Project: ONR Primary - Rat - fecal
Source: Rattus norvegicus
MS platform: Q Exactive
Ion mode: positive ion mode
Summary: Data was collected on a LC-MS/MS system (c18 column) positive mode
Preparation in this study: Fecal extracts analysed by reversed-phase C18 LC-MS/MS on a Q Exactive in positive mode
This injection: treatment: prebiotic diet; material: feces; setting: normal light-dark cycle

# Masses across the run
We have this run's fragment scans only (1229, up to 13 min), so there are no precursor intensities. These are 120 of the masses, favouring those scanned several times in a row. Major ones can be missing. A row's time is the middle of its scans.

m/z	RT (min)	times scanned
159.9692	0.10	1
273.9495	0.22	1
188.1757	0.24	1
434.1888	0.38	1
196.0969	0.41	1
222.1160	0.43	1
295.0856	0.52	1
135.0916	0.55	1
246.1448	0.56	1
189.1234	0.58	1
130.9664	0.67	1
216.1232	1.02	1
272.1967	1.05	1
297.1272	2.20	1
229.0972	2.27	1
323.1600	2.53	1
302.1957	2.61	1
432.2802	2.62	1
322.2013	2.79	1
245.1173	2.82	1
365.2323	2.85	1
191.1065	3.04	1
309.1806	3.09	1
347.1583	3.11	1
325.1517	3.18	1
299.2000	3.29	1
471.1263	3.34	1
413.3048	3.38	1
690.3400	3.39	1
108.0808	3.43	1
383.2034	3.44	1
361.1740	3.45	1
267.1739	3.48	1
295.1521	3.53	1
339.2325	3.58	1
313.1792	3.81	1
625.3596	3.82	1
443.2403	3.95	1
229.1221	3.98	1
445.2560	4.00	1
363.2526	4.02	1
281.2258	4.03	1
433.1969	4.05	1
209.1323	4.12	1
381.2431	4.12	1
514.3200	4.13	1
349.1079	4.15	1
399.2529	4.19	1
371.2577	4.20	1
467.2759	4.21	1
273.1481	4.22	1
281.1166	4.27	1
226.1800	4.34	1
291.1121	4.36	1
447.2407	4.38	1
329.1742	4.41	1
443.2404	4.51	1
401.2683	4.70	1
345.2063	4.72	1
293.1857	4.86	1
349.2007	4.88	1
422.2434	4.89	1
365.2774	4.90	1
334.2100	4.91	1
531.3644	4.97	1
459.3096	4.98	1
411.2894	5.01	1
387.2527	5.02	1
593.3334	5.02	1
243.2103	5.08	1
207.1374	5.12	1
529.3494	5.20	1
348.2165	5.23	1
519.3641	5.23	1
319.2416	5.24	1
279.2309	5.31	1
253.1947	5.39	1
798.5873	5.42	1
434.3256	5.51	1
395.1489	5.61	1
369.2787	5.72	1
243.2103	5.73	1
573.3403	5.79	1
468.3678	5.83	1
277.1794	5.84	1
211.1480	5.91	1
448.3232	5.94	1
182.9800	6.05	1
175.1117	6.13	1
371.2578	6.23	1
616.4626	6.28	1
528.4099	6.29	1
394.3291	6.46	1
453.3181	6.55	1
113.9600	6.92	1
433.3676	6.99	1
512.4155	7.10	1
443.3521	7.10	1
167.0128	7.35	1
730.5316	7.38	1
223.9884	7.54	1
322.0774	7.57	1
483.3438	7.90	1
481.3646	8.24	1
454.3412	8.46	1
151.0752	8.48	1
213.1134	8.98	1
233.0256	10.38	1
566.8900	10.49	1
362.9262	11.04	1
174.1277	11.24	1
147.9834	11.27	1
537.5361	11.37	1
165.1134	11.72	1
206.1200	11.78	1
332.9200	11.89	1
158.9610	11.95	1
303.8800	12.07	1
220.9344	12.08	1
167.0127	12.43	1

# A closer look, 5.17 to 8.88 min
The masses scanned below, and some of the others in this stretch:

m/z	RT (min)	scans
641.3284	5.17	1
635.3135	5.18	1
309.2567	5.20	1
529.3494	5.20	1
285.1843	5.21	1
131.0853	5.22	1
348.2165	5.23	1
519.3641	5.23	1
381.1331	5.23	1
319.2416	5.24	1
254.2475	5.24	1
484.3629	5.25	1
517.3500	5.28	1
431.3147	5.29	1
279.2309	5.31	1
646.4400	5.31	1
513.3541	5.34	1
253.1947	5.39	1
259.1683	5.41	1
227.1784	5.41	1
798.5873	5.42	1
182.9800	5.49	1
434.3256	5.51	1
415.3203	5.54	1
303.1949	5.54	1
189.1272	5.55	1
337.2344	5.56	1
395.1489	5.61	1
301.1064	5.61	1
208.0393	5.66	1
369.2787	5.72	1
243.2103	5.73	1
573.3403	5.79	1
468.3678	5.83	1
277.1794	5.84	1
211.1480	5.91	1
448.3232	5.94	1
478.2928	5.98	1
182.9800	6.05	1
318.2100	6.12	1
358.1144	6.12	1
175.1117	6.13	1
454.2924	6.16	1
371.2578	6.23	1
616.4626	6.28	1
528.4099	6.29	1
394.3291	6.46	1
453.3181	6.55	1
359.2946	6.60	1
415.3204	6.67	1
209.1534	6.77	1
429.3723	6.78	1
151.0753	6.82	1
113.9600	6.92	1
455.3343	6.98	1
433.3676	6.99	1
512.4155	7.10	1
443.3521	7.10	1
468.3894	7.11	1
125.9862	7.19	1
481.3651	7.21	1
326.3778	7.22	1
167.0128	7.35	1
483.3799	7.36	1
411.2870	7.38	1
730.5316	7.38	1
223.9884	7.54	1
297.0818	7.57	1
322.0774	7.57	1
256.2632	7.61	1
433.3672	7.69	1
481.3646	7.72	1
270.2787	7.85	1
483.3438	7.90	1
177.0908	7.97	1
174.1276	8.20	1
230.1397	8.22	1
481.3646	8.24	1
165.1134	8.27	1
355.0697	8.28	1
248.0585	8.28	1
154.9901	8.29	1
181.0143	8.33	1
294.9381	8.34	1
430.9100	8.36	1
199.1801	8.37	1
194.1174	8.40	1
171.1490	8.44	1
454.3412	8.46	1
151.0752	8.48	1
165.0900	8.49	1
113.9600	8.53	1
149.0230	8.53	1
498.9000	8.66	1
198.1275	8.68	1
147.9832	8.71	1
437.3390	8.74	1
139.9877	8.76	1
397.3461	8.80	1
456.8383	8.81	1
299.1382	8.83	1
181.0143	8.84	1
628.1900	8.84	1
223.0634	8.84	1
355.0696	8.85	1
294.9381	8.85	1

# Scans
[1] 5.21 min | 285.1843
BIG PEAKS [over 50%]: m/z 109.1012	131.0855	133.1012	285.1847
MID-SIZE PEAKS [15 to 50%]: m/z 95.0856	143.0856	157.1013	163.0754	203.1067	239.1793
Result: The ion is C19H25O2+. (p = 1.00).
Fragment ions: 95.0856 C7H11+ | 109.1012 C8H13+ | 131.0855 C10H11+ | 133.1012 C10H13+ | 143.0856 C11H11+ | 157.1013 C12H13+ | 163.0754 C10H11O2+ | 203.1067 C13H15O2+ (loss of C6H10) | 239.1793 C18H23+ (loss of CH2O2) | 285.1847 C19H25O2+ precursor

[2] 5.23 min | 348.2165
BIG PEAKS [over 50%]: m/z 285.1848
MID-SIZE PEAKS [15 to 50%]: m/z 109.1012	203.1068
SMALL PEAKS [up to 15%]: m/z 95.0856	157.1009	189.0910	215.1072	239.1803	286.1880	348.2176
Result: The ion is C20H30NO4+. (p = 1.00). Class: Prenol lipids.
Fragment ions: 95.0856 C7H11+ | 109.1012 C8H13+ | 189.0910 C12H13O2+ | 203.1068 C13H15O2+ | 239.1803 C18H23+ | 285.1848 C19H25O2+ (loss of CH5NO2) | 348.2176 C20H30NO4+ precursor

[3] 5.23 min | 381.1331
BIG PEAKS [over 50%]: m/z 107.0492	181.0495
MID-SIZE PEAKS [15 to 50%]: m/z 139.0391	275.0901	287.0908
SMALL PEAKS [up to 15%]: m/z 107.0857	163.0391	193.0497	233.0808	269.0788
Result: Ion C22H21O6+, likely [M+H]+ of C22H20O6; structure open. (p = 0.99). Class: Diarylheptanoids.
Fragment ions: 107.0492 C7H7O+ | 139.0391 C7H7O3+ | 163.0391 C9H7O3+ | 181.0495 C9H9O4+ | 287.0908 C16H15O5+ (loss of C6H6O)
Structure candidates for C22H20O6 [M+H]+, most likely first: O=C(CCc1ccc(O)cc1)c1c(O)cc(O)c(Cc2ccccc2O)c1O (in silico): 17% | CC(=O)c1c(O)c(Cc2ccccc2O)c(O)c(Cc2ccccc2O)c1O: 4% | not listed: 79%

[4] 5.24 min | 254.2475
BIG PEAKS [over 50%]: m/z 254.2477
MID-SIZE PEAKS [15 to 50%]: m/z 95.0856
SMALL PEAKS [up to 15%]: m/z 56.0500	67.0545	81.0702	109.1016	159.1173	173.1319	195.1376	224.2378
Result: The ion is C16H32NO+. (p = 0.98).
Fragment ions: 56.0500 C3H6N+ | 67.0545 C5H7+ | 81.0702 C6H9+ | 95.0856 C7H11+ | 109.1016 C8H13+ | 224.2378 C15H30N+ (loss of CH2O) | 254.2477 C16H32NO+ precursor

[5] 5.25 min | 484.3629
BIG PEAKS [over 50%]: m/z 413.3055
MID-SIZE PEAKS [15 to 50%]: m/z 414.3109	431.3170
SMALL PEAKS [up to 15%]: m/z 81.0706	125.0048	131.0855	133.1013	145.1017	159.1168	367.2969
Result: Ion C27H50NO6+, likely [M+NH4]+ of C27H46O6; structure open. (p = 0.91).
Fragment ions: 81.0706 C6H9+ | 131.0855 C10H11+ | 133.1013 C10H13+ | 145.1017 C11H13+ | 159.1168 C12H15+ | 413.3055 C27H41O3+ | 431.3170 C27H43O4+ (loss of 2 H2O + NH3)
Structure candidates for C27H46O6 [M+NH4]+, most likely first: CC(CCC(O)C(C)C(=O)O)C1CCC2C3C(O)CC4CC(O)CCC4(C)C3CC(O)C12C: 24% | CC(CCCC(CO)C(=O)O)C1CCC2C3C(O)CC4CC(O)CCC4(C)C3CC(O)C12C: 13% | CC(CC(O)CC(C)C1CCC2C3C(O)CC4CC(O)CCC4(C)C3CC(O)C12C)C(=O)O: 4% | CC(CCCC(C)C1CCC2C3C(O)CC4CC(O)C(O)CC4(C)C3CC(O)C12C)C(=O)O: 3% | not listed: 56%

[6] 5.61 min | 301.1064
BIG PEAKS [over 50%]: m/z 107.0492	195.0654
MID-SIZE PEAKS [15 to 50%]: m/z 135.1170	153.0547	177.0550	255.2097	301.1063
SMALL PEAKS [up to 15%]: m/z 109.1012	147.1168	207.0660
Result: The ion is C17H17O5+. (p = 1.00).
Fragment ions: 107.0492 C7H7O+ | 153.0547 C8H9O3+ | 177.0550 C10H9O3+ | 195.0654 C10H11O4+ | 207.0660 C11H11O4+ (loss of C6H6O) | 301.1063 C17H17O5+ precursor

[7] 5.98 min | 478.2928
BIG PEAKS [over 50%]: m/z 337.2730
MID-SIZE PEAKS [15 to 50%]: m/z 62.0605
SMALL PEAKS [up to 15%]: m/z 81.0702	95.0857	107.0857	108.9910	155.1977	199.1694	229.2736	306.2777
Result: Level 3: LPE 18:2 | C23H44NO7P | [M+H]+.
Fragment ions: 62.0605 C2H8NO+ | 81.0702 C6H9+ | 95.0857 C7H11+ | 107.0857 C8H11+ | 199.1694 C12H23O2+ | 337.2730 C21H37O3+

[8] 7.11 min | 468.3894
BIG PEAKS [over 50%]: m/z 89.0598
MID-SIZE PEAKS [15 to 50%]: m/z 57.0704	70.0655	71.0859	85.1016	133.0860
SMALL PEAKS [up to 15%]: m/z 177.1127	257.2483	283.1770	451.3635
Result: The ion is C24H54NO7+. (p = 1.00). Class: Organooxygen compounds.
Fragment ions: 57.0704 C4H9+ | 71.0859 C5H11+ | 85.1016 C6H13+ | 257.2483 C16H33O2+ | 451.3635 C24H51O7+ (loss of NH3)

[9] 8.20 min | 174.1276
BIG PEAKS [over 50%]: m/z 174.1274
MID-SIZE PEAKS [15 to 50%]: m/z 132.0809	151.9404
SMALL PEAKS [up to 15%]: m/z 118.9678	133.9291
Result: Ion C12H16N+, likely [M+H]+ of C12H15N; structure open.

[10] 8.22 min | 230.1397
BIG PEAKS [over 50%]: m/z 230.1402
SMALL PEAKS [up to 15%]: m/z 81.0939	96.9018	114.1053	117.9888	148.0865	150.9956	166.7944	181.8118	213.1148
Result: The ion is C12H16N5+. A better scan would help confirm this.

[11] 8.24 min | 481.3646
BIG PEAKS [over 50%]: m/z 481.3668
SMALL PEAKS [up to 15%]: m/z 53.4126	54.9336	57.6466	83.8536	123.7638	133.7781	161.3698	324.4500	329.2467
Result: Best ion formula, uncertain: C30H50NaO3+. A better scan would help confirm this.

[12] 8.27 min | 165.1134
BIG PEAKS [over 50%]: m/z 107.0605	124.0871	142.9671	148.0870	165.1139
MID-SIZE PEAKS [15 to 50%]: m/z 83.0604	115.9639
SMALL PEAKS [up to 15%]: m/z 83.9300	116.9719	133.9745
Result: Best ion formula, uncertain: C8H13N4+. (p = 0.80).
Fragment ions: 83.0604 C4H7N2+ (loss of C4H6N2) | 107.0605 C6H7N2+ (loss of C2H6N2) | 124.0871 C6H10N3+ (loss of C2H3N) | 148.0870 C8H10N3+ (loss of NH3) | 165.1139 C8H13N4+ precursor

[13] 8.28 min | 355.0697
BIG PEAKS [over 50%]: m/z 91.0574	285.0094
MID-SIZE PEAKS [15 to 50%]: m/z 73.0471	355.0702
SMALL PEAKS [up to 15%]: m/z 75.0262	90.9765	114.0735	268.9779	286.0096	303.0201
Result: Likely siloxane background ion. (p = 0.95)

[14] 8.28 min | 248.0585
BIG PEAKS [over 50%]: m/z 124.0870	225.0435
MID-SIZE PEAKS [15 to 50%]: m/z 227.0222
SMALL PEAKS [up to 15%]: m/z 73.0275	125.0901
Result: Likely siloxane background ion. (p = 0.95)

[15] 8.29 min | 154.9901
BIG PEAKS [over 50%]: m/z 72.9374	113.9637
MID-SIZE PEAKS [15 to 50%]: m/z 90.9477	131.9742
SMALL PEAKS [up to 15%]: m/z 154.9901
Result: Likely inorganic or metal-containing ion. (p = 0.80)

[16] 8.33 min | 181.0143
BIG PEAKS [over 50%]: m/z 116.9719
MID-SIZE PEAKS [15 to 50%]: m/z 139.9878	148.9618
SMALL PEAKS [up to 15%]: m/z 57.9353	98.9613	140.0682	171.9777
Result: Likely inorganic or metal-containing ion. (p = 0.80)

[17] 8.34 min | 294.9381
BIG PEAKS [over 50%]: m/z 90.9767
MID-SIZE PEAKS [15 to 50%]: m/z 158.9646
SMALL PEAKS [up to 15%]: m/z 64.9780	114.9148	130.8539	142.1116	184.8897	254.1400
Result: Likely salt cluster ion. (p = 0.80)

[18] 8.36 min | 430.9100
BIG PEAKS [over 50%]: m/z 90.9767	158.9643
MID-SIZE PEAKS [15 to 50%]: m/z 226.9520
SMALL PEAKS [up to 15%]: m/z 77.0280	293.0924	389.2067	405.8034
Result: Likely salt cluster ion. (p = 0.80)

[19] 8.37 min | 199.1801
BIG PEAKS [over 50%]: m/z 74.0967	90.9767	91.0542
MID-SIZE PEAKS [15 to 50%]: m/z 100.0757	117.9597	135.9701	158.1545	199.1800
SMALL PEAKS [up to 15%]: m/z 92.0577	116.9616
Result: Best ion formula, uncertain: C11H23N2O+. (p = 0.61).
Fragment ions: 74.0967 C4H12N+ | 91.0542 C7H7+ | 100.0757 C5H10NO+ (loss of C6H13N) | 158.1545 C9H20NO+ (loss of C2H3N) | 199.1800 C11H23N2O+ precursor
Structure candidates for C11H22N2O [M+H]+, most likely first: 3-cyclohexyl-1,1-diethylurea, CCN(CC)C(=O)NC1CCCCC1: 49% | not listed: 51%

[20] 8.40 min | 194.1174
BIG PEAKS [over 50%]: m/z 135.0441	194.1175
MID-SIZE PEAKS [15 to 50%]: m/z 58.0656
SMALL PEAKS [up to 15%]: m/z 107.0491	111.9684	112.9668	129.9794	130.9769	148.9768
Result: The ion is C11H16NO2+. A better scan would help confirm this. (p = 0.97).
Fragment ions: 58.0656 C3H8N+ | 107.0491 C7H7O+ (loss of C4H9NO) | 135.0441 C8H7O2+ (loss of C3H9N) | 194.1175 C11H16NO2+ precursor
Structure candidates for C11H16NO2 [M]+, most likely first: (4-carboxyphenyl)methyl-trimethylazanium, C[N+](C)(C)Cc1ccc(C(=O)O)cc1: 47% | not listed: 53%

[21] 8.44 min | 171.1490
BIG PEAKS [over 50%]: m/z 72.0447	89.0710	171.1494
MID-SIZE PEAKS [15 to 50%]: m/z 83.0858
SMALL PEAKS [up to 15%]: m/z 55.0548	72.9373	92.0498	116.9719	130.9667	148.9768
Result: Tentatively 3-Cyclohexyl-1,1-dimethylurea, CN(C)C(=O)NC1CCCCC1 (C9H18N2O, [M+H]+). (p = 0.59).
Fragment ions: 55.0548 C4H7+ | 72.0447 C3H6NO+ (loss of C6H13N) | 83.0858 C6H11+ (loss of C3H8N2O) | 89.0710 C3H9N2O+ (loss of C6H10) | 92.0498 C6H6N+ | 171.1494 C9H19N2O+ precursor
Structure candidates for C9H18N2O [M+H]+, most likely first: 3-Cyclohexyl-1,1-dimethylurea, CN(C)C(=O)NC1CCCCC1: 59% | not listed: 41%

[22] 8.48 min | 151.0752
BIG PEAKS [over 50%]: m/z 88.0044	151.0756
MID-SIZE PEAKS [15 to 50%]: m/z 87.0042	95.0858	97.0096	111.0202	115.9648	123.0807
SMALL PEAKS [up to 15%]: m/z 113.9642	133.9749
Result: Best ion formula, uncertain: C9H11O2+. The call may need more than this one scan. Much of the strong signal is not assigned to this ion.

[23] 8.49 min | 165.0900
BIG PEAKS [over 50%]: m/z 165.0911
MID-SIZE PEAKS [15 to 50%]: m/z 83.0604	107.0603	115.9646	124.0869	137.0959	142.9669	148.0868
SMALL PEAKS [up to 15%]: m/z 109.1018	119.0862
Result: The ion is C10H13O2+.

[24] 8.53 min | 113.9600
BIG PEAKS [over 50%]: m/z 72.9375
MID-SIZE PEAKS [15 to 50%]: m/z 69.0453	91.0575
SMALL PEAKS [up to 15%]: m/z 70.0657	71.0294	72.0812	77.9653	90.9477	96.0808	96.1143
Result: Likely inorganic or metal-containing ion. A better scan would help confirm this. (p = 0.77)

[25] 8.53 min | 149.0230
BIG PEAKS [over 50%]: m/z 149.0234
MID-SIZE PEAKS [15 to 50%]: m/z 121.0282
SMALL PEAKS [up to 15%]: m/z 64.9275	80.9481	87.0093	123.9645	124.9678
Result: The ion is C8H5O3+.

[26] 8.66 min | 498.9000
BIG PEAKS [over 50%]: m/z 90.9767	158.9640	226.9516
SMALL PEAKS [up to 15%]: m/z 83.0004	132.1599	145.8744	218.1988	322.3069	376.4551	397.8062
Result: Likely salt cluster ion. (p = 0.96)

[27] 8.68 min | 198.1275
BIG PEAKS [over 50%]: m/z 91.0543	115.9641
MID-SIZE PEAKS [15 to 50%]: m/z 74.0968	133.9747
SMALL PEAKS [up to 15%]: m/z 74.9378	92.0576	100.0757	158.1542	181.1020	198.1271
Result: The ion is C14H16N+.

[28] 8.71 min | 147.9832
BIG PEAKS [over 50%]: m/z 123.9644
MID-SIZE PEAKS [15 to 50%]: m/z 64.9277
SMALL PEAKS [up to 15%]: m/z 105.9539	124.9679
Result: Likely inorganic or metal-containing ion. (p = 0.80)

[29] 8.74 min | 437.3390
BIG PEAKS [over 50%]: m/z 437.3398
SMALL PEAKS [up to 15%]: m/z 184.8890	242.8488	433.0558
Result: The ion is C28H46NaO2+. This ion alone may not settle the call.

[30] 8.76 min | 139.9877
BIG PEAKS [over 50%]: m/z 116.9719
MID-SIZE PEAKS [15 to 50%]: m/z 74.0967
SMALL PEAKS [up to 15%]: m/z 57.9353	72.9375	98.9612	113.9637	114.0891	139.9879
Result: Likely inorganic or metal-containing ion. A better scan would help confirm this. (p = 0.78)

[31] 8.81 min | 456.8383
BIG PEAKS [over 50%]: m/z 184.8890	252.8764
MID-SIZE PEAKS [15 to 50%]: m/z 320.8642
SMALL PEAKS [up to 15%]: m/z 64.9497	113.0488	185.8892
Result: Likely inorganic or metal-containing ion. (p = 0.80)

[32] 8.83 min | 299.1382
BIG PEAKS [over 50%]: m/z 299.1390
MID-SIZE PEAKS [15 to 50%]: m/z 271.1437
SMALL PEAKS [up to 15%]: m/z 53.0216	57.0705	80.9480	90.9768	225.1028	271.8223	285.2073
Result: Best ion formula, uncertain: C17H19N2O3+. A better scan would help confirm this. (p = 0.67).
Fragment ions: 57.0705 C4H9+ | 225.1028 C14H13N2O+ (loss of C3H6O2) | 271.1437 C16H19N2O2+ (loss of CO) | 299.1390 C17H19N2O3+ precursor

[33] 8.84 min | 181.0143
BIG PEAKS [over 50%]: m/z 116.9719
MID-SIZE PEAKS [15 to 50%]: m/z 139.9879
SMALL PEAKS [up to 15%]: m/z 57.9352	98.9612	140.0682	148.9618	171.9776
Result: Likely inorganic or metal-containing ion. (p = 0.80)

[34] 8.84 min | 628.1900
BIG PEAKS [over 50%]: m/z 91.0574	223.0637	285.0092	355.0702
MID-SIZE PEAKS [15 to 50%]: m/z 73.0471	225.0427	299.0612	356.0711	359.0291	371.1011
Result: Likely siloxane background ion. (p = 0.95)

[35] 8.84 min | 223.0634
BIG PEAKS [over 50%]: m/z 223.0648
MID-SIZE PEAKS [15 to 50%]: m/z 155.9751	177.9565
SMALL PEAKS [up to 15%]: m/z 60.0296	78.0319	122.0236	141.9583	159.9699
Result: Likely inorganic or metal-containing ion. A better scan would help confirm this. (p = 0.78)

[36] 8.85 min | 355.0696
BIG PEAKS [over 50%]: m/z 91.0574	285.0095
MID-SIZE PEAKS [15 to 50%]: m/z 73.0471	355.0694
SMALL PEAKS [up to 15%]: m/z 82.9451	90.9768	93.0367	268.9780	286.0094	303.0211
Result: Likely siloxane background ion. (p = 0.95)

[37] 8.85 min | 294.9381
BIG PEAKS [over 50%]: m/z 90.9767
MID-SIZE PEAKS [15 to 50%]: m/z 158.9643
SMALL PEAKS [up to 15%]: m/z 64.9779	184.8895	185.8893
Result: Likely salt cluster ion. (p = 0.80)

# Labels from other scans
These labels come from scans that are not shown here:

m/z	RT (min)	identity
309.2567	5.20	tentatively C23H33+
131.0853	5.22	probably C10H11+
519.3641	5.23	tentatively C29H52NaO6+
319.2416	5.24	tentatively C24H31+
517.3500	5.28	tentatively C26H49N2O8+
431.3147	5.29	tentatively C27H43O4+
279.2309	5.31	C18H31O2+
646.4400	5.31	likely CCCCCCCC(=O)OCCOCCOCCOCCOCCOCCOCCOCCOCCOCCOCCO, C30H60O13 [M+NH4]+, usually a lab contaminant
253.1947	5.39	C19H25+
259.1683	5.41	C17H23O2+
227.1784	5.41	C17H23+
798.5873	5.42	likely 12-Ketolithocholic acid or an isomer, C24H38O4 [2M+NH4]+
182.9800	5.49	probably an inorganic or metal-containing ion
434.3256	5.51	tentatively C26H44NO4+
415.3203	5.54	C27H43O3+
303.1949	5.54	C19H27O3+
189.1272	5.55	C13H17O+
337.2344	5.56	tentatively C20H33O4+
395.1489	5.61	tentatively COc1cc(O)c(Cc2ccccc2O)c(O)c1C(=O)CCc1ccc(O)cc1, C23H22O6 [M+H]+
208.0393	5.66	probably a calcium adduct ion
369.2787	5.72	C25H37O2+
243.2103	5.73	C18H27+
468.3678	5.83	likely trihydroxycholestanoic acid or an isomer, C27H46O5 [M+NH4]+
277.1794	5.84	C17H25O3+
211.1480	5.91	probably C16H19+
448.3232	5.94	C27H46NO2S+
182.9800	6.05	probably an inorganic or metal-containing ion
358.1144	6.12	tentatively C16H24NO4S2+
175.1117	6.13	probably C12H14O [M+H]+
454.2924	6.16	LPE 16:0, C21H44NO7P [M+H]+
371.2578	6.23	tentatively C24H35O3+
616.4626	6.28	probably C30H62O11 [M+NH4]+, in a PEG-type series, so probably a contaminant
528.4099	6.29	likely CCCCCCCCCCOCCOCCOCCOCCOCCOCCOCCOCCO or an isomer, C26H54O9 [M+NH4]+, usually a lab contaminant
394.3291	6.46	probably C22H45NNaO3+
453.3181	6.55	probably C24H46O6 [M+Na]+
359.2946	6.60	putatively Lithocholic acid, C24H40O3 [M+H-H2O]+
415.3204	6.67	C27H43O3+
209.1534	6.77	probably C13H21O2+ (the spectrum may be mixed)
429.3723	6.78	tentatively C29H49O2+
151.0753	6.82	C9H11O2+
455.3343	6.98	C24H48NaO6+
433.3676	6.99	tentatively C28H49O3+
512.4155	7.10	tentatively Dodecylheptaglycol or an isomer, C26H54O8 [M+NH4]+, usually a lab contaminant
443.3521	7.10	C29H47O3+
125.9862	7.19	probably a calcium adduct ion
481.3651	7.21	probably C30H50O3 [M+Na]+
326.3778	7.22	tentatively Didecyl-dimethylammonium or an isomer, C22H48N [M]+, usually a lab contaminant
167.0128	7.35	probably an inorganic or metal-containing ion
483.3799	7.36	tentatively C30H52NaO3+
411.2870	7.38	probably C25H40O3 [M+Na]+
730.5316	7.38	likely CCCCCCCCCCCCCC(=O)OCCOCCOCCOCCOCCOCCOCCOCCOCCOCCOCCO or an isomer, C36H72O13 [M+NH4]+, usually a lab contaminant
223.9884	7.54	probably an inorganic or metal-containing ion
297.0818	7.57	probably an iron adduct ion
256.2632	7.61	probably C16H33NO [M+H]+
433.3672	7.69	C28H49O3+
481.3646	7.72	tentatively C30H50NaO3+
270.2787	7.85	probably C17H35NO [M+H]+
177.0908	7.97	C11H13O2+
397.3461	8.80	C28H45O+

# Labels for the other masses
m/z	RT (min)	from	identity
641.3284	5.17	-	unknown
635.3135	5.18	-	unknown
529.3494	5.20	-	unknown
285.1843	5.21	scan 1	C19H25O2+
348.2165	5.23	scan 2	C20H30NO4+
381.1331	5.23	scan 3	probably C22H20O6 [M+H]+
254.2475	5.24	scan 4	C16H32NO+
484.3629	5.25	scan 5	probably C27H46O6 [M+NH4]+
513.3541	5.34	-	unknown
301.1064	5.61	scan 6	C17H17O5+
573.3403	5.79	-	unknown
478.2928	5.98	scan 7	LPE 18:2, C23H44NO7P [M+H]+
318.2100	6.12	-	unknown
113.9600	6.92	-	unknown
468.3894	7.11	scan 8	C24H54NO7+, in a PEG-type series, so probably a contaminant
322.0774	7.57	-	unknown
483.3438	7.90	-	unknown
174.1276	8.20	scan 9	probably C12H15N [M+H]+
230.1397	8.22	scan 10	probably C12H16N5+
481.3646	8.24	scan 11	tentatively C30H50NaO3+
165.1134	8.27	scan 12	tentatively C8H13N4+
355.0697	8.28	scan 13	probably a siloxane background ion
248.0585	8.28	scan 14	probably a siloxane background ion
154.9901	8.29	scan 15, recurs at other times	probably an inorganic or metal-containing ion (perhaps background, or a peak's tail)
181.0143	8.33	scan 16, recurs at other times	probably an inorganic or metal-containing ion (perhaps background, or a peak's tail)
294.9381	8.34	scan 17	probably a salt cluster ion
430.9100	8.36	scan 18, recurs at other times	probably a salt cluster ion (perhaps background, or a peak's tail)
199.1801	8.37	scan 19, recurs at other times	tentatively C11H23N2O+ (perhaps background, or a peak's tail)
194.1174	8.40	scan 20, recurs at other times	probably C11H16NO2+ (perhaps background, or a peak's tail)
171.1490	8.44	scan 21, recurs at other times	tentatively 3-Cyclohexyl-1,1-dimethylurea, C9H18N2O [M+H]+ (perhaps background, or a peak's tail)
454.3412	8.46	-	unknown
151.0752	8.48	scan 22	tentatively C9H11O2+ (the spectrum may be mixed)
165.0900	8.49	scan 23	probably C10H13O2+
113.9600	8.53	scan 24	probably an inorganic or metal-containing ion
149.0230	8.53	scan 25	probably C8H5O3+
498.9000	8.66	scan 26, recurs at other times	probably a salt cluster ion (perhaps background, or a peak's tail)
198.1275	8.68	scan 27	probably C14H16N+
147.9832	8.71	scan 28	probably an inorganic or metal-containing ion
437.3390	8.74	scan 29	probably C28H46NaO2+
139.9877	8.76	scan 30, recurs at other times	probably an inorganic or metal-containing ion (perhaps background, or a peak's tail)
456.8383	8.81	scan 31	probably an inorganic or metal-containing ion
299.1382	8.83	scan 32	tentatively C17H19N2O3+
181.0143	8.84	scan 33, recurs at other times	probably an inorganic or metal-containing ion (perhaps background, or a peak's tail)
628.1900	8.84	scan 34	probably a siloxane background ion
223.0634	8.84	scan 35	probably an inorganic or metal-containing ion
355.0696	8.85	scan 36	probably a siloxane background ion
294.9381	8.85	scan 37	probably a salt cluster ion